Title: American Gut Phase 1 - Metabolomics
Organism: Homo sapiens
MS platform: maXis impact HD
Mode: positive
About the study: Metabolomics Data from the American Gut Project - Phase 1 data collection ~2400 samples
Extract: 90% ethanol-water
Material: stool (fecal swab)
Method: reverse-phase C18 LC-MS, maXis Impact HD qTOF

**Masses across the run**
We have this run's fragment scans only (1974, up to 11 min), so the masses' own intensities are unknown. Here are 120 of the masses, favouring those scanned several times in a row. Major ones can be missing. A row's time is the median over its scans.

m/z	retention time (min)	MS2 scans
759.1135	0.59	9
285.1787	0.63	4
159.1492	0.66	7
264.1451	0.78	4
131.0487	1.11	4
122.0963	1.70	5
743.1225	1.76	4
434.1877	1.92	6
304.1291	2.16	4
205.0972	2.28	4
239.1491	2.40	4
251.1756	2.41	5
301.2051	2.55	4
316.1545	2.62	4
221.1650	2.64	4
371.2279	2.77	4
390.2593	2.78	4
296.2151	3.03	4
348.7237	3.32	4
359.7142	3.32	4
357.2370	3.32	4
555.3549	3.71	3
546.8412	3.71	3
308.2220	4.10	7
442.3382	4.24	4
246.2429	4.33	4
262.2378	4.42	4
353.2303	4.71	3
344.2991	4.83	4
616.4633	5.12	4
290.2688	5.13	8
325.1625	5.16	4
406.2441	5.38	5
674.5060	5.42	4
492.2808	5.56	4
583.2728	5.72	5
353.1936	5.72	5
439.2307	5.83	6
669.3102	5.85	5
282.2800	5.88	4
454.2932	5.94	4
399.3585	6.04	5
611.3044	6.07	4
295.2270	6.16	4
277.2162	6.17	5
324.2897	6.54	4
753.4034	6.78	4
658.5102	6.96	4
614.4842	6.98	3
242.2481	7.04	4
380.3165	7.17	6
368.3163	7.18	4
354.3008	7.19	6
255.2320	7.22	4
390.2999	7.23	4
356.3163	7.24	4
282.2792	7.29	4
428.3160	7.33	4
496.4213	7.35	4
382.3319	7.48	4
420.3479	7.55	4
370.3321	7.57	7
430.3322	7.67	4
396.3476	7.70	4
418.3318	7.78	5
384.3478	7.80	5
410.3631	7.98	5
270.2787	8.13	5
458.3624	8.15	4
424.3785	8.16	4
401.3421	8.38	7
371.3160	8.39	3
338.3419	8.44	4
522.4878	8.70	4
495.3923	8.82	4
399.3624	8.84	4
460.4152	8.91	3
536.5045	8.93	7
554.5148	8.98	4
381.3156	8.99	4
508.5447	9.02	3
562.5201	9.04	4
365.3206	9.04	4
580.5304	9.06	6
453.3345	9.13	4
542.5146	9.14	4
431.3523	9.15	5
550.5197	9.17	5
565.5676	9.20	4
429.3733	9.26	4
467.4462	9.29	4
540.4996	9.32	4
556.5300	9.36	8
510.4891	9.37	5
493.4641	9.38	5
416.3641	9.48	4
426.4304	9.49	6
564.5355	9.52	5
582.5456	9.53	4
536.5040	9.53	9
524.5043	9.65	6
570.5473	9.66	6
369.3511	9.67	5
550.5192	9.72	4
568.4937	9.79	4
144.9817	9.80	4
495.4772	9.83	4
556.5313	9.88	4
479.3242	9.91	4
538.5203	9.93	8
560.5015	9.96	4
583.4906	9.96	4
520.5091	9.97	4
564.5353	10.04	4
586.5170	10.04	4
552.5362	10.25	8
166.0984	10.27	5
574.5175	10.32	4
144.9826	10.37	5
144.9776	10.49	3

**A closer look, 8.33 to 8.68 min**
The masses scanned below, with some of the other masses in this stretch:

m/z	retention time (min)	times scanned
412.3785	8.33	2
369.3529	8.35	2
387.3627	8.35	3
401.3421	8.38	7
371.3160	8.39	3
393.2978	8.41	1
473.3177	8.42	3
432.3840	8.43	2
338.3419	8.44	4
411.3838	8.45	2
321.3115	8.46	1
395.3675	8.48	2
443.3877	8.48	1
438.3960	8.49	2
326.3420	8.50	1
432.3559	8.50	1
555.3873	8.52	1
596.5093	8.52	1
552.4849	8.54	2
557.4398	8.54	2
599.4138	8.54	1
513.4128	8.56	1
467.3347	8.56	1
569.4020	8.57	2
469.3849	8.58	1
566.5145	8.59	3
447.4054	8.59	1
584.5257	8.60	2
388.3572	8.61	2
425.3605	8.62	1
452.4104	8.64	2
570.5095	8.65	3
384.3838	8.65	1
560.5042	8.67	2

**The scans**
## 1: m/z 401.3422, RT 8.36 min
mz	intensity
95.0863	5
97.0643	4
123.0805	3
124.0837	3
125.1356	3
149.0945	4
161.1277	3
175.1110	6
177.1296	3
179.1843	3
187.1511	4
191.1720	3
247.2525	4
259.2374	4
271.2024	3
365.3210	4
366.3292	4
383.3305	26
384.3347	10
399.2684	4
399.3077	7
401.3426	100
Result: The ion is C27H45O2+.

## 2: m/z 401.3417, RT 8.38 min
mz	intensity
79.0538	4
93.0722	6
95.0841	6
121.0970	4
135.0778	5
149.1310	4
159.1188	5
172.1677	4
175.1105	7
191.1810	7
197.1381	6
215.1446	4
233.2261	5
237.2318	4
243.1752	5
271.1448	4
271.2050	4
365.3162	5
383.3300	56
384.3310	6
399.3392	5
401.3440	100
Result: Losses from the precursor: H2O to 383.3300. Candidate ion formulas, none certain: C27H45O2+, score 0.69. Assuming C27H45O2+: assigned ions: 383.3300 C27H43O+, 271.2050 C19H27O+, 233.2261 C17H29+, 175.1105 C12H15O+, 79.0538 C6H7+.

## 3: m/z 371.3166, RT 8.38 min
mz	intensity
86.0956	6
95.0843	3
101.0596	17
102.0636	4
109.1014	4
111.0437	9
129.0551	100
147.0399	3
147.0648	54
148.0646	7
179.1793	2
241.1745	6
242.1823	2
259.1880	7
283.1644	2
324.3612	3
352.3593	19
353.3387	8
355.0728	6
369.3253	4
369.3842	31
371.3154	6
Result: The ion is C22H43O4+. A better scan would help confirm this. Confidence 0.96.
Assigned peaks:
- 371.3154 C22H43O4+ precursor
- 147.0648 C6H11O4+
- 129.0551 C6H9O3+
- 111.0437 C6H7O2+
- 101.0596 C5H9O2+

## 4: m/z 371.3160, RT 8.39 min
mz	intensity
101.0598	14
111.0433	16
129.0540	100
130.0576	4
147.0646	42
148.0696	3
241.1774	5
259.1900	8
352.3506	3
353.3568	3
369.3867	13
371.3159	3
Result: Formula C22H42O4, ion [M+H]+. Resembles Di(2-ethylhexyl) adipate (CCCCC(CC)COC(=O)CCCCC(=O)OCC(CC)CCCC) but not peak for peak; possibly an isomer. Belongs to Fatty Acyls.
Assigned peaks:
- 371.3159 C22H43O4+ precursor
- 259.1900 C14H27O4+ (C8H16 lost)
- 147.0646 C6H11O4+
- 129.0540 C6H9O3+
- 111.0433 C6H7O2+
- 101.0598 C5H9O2+

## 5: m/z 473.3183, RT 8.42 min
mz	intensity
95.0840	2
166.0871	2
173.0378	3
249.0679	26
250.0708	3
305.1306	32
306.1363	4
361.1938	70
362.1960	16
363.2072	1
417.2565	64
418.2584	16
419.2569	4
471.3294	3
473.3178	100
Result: Likely formula C29H45O3P ([M+H]+, ion C29H46O3P+). Confidence 0.93. Likely class: Benzene and substituted derivatives.
Assigned peaks:
- 473.3178 C29H46O3P+ precursor
- 417.2565 C25H38O3P+ (C4H8 lost)
- 305.1306 C17H22O3P+ (C12H24 lost)
- 249.0679 C13H14O3P+
Structure candidates for C29H45O3P [M+H]+, most likely first:
- CC(C)(C)c1ccc(OP(C)(=O)Oc2ccc(C(C)(C)C)cc2C(C)(C)C)c(C(C)(C)C)c1, p=0.25
- bis(2,4-ditert-butylphenyl) methyl phosphite, COP(Oc1ccc(C(C)(C)C)cc1C(C)(C)C)Oc1ccc(C(C)(C)C)cc1C(C)(C)C, p=0.14
- Cc1cc(C(C)(C)C)c(OP(O)Oc2ccc(C(C)(C)C)cc2C(C)(C)C)c(C(C)(C)C)c1, p=0.11
- none of these, p=0.50

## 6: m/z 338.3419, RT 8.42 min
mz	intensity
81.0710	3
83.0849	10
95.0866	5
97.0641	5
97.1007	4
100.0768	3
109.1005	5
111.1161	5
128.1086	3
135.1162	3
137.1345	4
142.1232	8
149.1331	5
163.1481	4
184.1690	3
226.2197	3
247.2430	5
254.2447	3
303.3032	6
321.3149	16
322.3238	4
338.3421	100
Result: Likely formula C22H43NO ([M+H]+, ion C22H44NO+). Confidence 0.93. Likely class: Fatty Acyls.
Assigned peaks:
- 338.3421 C22H44NO+ precursor
- 321.3149 C22H41O+ (NH3 lost)
- 303.3032 C22H39+ (H2O + NH3 lost)
- 184.1690 C11H22NO+ (C11H22 lost)
- 163.1481 C12H19+
- 149.1331 C11H17+
- 142.1232 C8H16NO+ (C14H28 lost)
- 135.1162 C10H15+
- 111.1161 C8H15+
- 109.1005 C8H13+
- 97.1007 C7H13+
- 97.0641 C6H9O+
- 83.0849 C6H11+

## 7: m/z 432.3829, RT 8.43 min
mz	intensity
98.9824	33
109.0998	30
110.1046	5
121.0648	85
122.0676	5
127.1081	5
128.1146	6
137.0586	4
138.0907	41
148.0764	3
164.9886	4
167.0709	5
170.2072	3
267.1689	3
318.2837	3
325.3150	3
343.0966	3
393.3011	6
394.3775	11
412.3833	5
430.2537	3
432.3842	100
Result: The ion is C28H50NO2+. Confidence 0.98.
Assigned peaks:
- 432.3842 C28H50NO2+ precursor
- 138.0907 C8H12NO+
- 137.0586 C8H9O2+
- 121.0648 C8H9O+

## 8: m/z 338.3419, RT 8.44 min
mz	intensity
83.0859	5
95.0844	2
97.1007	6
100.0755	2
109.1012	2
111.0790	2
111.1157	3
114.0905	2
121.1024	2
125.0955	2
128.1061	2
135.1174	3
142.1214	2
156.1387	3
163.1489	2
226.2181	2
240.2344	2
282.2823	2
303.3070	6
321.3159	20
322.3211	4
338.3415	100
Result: Probably FA 22:1 amide, C22H43NO, as [M+H]+. Confidence 0.87.
Assigned peaks:
- 338.3415 C22H44NO+ precursor
- 321.3159 C22H41O+ (NH3 lost)
- 156.1387 C9H18NO+ (C13H26 lost)
- 135.1174 C10H15+
- 128.1061 C7H14NO+
- 125.0955 C8H13O+
- 114.0905 C6H12NO+
- 111.1157 C8H15+
- 109.1012 C8H13+
- 100.0755 C5H10NO+
- 97.1007 C7H13+
- 95.0844 C7H11+
- 83.0859 C6H11+

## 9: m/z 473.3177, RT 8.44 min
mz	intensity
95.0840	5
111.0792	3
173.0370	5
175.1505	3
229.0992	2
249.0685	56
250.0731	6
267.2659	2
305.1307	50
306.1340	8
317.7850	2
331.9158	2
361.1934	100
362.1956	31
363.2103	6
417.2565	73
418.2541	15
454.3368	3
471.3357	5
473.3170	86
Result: Likely formula C29H45O3P ([M+H]+, ion C29H46O3P+). Confidence 0.92. Likely class: Benzene and substituted derivatives.
Assigned peaks:
- 473.3170 C29H46O3P+ precursor
- 417.2565 C25H38O3P+ (C4H8 lost)
- 361.1934 C21H30O3P+ (C8H16 lost)
- 305.1307 C17H22O3P+ (C12H24 lost)
Structure candidates for C29H45O3P [M+H]+, most likely first:
- CC(C)(C)c1ccc(OP(C)(=O)Oc2ccc(C(C)(C)C)cc2C(C)(C)C)c(C(C)(C)C)c1, p=0.25
- bis(2,4-ditert-butylphenyl) methyl phosphite, COP(Oc1ccc(C(C)(C)C)cc1C(C)(C)C)Oc1ccc(C(C)(C)C)cc1C(C)(C)C, p=0.14
- Cc1cc(C(C)(C)C)c(OP(O)Oc2ccc(C(C)(C)C)cc2C(C)(C)C)c(C(C)(C)C)c1, p=0.11
- none of these, p=0.50

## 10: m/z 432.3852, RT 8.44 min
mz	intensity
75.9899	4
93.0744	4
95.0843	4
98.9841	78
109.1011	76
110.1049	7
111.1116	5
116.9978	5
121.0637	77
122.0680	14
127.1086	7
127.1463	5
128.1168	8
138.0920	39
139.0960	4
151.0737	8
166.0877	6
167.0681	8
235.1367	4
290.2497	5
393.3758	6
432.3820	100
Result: The ion is C28H50NO2+. A better scan would help confirm this. Confidence 0.95.
Assigned peaks:
- 432.3820 C28H50NO2+ precursor
- 138.0920 C8H12NO+
- 121.0637 C8H9O+
- 109.1011 C8H13+

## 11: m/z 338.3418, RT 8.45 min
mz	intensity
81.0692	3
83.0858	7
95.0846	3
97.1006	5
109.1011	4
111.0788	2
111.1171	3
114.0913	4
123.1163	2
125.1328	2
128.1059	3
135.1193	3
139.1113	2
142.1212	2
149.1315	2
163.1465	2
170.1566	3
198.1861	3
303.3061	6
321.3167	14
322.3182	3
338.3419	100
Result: The ion is C22H44NO+. A better scan would help confirm this.

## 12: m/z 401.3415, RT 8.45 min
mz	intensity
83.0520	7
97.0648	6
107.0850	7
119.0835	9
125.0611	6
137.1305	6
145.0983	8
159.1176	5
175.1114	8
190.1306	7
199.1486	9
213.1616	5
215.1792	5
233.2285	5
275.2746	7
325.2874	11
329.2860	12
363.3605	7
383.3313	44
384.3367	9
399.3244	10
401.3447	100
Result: Losses from the precursor: H2O to 383.3313. Candidate ion formulas, none certain: C27H45O2+, score 0.93. Assuming C27H45O2+: assigned product ions: 383.3313 C27H43O+, 325.2874 C24H37+, 215.1792 C16H23+, 199.1486 C15H19+, 175.1114 C12H15O+, 107.0850 C8H11+, 97.0648 C6H9O+.

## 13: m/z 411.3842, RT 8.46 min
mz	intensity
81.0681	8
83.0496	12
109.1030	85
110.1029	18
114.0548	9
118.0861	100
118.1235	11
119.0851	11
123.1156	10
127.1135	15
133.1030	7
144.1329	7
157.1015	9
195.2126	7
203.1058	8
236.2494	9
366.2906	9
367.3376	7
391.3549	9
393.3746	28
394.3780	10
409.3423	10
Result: Ion formula probably C26H51O3+. A better scan would help confirm this. Some main peaks are unassigned, so the spectrum may be mixed.

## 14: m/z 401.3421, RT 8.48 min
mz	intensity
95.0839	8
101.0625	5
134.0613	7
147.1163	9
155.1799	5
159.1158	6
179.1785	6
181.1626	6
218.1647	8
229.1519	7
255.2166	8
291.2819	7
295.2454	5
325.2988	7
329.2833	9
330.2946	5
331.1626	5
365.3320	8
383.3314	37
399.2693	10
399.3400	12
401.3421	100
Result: Likely formula C27H44O2 ([M+H]+, ion C27H45O2+).

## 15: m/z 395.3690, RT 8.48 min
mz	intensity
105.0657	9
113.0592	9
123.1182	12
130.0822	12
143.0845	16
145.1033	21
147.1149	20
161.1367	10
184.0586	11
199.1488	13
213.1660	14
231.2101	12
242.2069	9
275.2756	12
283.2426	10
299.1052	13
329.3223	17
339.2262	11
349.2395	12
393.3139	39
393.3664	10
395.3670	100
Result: By mass alone: 105.0657 C3H9N2O2+.

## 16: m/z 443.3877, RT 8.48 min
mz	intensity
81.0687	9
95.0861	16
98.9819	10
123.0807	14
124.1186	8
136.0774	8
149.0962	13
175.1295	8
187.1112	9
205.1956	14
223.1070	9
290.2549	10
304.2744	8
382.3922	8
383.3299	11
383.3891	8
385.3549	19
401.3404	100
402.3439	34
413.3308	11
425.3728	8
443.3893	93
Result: The ion is C30H51O2+. Confidence 0.93.
Assigned peaks:
- 443.3893 C30H51O2+ precursor
- 401.3404 C27H45O2+ (C3H6 lost)
- 383.3299 C27H43O+ (C3H8O lost)
- 205.1956 C15H25+
- 187.1112 C13H15O+
- 149.0962 C10H13O+
- 123.0807 C8H11O+
- 95.0861 C7H11+
Structure candidates for C30H50O2 [M+H]+, most likely first:
- Betulin, C=C(C)C1CCC2(CO)CCC3(C)C(CCC4C5(C)CCC(O)C(C)(C)C5CCC43C)C12, p=0.04
- C=CCC1(O)C=C2CC(O)CCC2(C)C2CCC3(C)C(C(C)CCCC(C)C)CCC3C21, p=0.03
- Inotodiol, CC(C)=CCC(O)C(C)C1CCC2(C)C3=C(CCC12C)C1(C)CCC(O)C(C)(C)C1CC3, p=0.03
- none of these, p=0.90

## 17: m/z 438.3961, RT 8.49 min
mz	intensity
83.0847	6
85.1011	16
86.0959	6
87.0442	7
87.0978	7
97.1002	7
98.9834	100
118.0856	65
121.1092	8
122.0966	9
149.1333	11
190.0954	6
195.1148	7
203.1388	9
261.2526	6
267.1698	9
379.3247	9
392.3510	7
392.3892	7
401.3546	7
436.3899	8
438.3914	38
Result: By mass alone: 122.0966 C8H12N+, 118.0856 C5H12NO2+, 87.0442 C4H7O2+, 86.0959 C5H12N+, 85.1011 C6H13+, 83.0847 C6H11+.

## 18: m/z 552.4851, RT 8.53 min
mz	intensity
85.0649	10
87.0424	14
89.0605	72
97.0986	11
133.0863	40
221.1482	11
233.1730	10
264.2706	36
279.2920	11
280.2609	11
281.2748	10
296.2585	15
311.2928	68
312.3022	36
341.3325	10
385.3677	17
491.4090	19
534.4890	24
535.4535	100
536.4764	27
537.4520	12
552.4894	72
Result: By mass alone: 133.0863 C6H13O3+, 85.0649 C5H9O+. Often a marker: 133.0863 (polyethylene glycol unit); isomers are possible.

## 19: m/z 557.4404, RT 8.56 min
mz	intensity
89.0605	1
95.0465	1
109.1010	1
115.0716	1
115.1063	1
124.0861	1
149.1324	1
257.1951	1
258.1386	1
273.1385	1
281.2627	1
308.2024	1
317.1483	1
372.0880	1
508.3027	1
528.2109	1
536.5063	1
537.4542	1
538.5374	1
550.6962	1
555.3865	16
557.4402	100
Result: Ion formula probably C30H62NaO7+. This ion alone may not settle the call.

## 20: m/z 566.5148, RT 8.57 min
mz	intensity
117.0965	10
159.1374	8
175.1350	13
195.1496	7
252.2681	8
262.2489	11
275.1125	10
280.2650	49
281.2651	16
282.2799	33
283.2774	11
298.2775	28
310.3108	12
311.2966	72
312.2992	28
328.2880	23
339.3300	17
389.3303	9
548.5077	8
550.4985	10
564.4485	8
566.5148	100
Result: Ion formula probably C35H68NO4+.

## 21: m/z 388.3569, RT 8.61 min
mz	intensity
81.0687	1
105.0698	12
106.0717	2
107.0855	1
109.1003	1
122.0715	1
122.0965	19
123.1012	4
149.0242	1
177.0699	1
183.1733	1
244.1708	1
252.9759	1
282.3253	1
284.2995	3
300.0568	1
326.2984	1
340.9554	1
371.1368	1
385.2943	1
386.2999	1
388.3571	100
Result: Likely formula C26H45NO ([M+H]+, ion C26H46NO+). Confidence 0.94.
Assigned peaks:
- 388.3571 C26H46NO+ precursor
- 183.1733 C12H23O+
- 122.0965 C8H12N+
- 109.1003 C8H13+
- 107.0855 C8H11+
- 105.0698 C8H9+
Structure candidates for C26H45NO [M+H]+, most likely first:
- N-(2-phenylethyl)octadecanamide, CCCCCCCCCCCCCCCCCC(=O)NCCc1ccccc1 (in silico), p=0.11
- none of these, p=0.89

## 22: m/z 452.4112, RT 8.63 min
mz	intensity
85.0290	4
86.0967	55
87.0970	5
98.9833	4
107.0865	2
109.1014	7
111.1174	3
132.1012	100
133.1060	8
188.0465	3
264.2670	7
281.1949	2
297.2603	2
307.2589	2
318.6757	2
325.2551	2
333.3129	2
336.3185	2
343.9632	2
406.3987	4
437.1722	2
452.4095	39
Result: Probably FA 22:1 amide of leucine, C28H53NO3, as [M+H]+. Confidence 0.71.
Assigned peaks:
- 452.4095 C28H54NO3+ precursor
- 132.1012 C6H14NO2+
- 109.1014 C8H13+
- 86.0967 C5H12N+
- 85.0290 C4H5O2+

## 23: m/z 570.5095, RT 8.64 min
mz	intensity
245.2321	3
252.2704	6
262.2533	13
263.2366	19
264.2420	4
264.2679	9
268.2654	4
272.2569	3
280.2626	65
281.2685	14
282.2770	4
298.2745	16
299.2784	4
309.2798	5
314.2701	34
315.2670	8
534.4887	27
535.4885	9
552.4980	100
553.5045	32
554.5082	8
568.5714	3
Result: Likely formula C34H67NO5 ([M+H]+, ion C34H68NO5+). Confidence 0.95.
Assigned peaks:
- 552.4980 C34H66NO4+ (H2O lost)
- 534.4887 C34H64NO3+ (2 H2O lost)
- 298.2745 C18H36NO2+
- 280.2626 C18H34NO+
- 264.2679 C18H34N+
- 263.2366 C18H31O+
- 262.2533 C18H32N+

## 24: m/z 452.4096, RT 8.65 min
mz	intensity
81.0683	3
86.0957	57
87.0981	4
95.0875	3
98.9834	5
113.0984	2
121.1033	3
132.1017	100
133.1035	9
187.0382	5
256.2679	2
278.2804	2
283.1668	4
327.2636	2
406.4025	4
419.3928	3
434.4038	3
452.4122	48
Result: Candidate ion formulas, none certain: C28H54NO3+, score 0.94. Top candidate: [M+H]+ of C28H53NO3. Assuming C28H54NO3+: assigned ions: 406.4025 C27H52NO+, 132.1017 C6H14NO2+, 86.0957 C5H12N+. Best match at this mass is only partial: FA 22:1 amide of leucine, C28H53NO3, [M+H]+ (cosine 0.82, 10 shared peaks).

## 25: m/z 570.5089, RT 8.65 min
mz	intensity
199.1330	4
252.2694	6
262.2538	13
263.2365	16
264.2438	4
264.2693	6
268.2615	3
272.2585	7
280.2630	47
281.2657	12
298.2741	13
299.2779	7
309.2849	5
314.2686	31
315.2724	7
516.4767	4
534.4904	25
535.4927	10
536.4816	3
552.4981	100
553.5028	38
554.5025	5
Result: Likely formula C34H67NO5 ([M+H]+, ion C34H68NO5+). Confidence 0.96.
Assigned peaks:
- 552.4981 C34H66NO4+ (H2O lost)
- 314.2686 C18H36NO3+
- 298.2741 C18H36NO2+
- 280.2630 C18H34NO+
- 272.2585 C16H34NO2+
- 264.2693 C18H34N+
- 263.2365 C18H31O+

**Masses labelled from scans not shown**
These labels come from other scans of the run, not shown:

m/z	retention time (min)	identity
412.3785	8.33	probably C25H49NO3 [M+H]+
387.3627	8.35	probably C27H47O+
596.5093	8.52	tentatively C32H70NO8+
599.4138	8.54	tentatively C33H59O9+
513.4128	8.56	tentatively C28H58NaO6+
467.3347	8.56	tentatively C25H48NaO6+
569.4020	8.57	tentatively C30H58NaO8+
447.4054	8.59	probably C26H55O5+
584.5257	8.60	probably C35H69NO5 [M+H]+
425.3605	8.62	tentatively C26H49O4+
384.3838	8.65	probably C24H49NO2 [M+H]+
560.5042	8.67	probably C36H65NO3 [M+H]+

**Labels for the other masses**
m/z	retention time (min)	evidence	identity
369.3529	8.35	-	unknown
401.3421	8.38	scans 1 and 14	probably C27H44O2 [M+H]+
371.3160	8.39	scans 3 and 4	tentatively Di(2-ethylhexyl) adipate or an isomer, C22H42O4 [M+H]+, usually a lab contaminant
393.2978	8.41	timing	probably [M+Na]+ of the molecule that gives 371.3160 (tentatively Di(2-ethylhexyl) adipate or an isomer), usually a lab contaminant
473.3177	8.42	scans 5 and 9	probably C29H45O3P [M+H]+
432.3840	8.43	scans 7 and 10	C28H50NO2+
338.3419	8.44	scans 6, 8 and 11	likely FA 22:1 amide, C22H43NO [M+H]+, usually a lab contaminant
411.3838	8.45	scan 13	tentatively C26H51O3+ (the spectrum may be mixed)
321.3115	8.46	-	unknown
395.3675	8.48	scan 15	unknown
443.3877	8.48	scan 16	C30H51O2+
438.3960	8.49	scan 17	unknown
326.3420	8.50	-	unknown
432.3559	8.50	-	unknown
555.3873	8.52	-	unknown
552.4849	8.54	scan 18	unknown
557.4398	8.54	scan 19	tentatively C30H62NaO7+
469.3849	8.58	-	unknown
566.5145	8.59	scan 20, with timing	probably [M+H-H2O]+ of the molecule that gives 584.5257 (C35H69NO5)
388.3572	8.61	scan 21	probably C26H45NO [M+H]+
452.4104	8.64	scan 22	likely FA 22:1 amide of leucine, C28H53NO3 [M+H]+
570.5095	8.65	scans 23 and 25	probably C34H67NO5 [M+H]+

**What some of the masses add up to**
- At 8.39 min, 2 masses probably come from one molecule, tentatively Di(2-ethylhexyl) adipate or an isomer (C22H42O4), usually a lab contaminant: 371.3160 [M+H]+ and 393.2978 [M+Na]+.
- At 8.60 min, 2 masses probably come from one molecule, C35H69NO5: 584.5257 [M+H]+ and 566.5145 [M+H-H2O]+.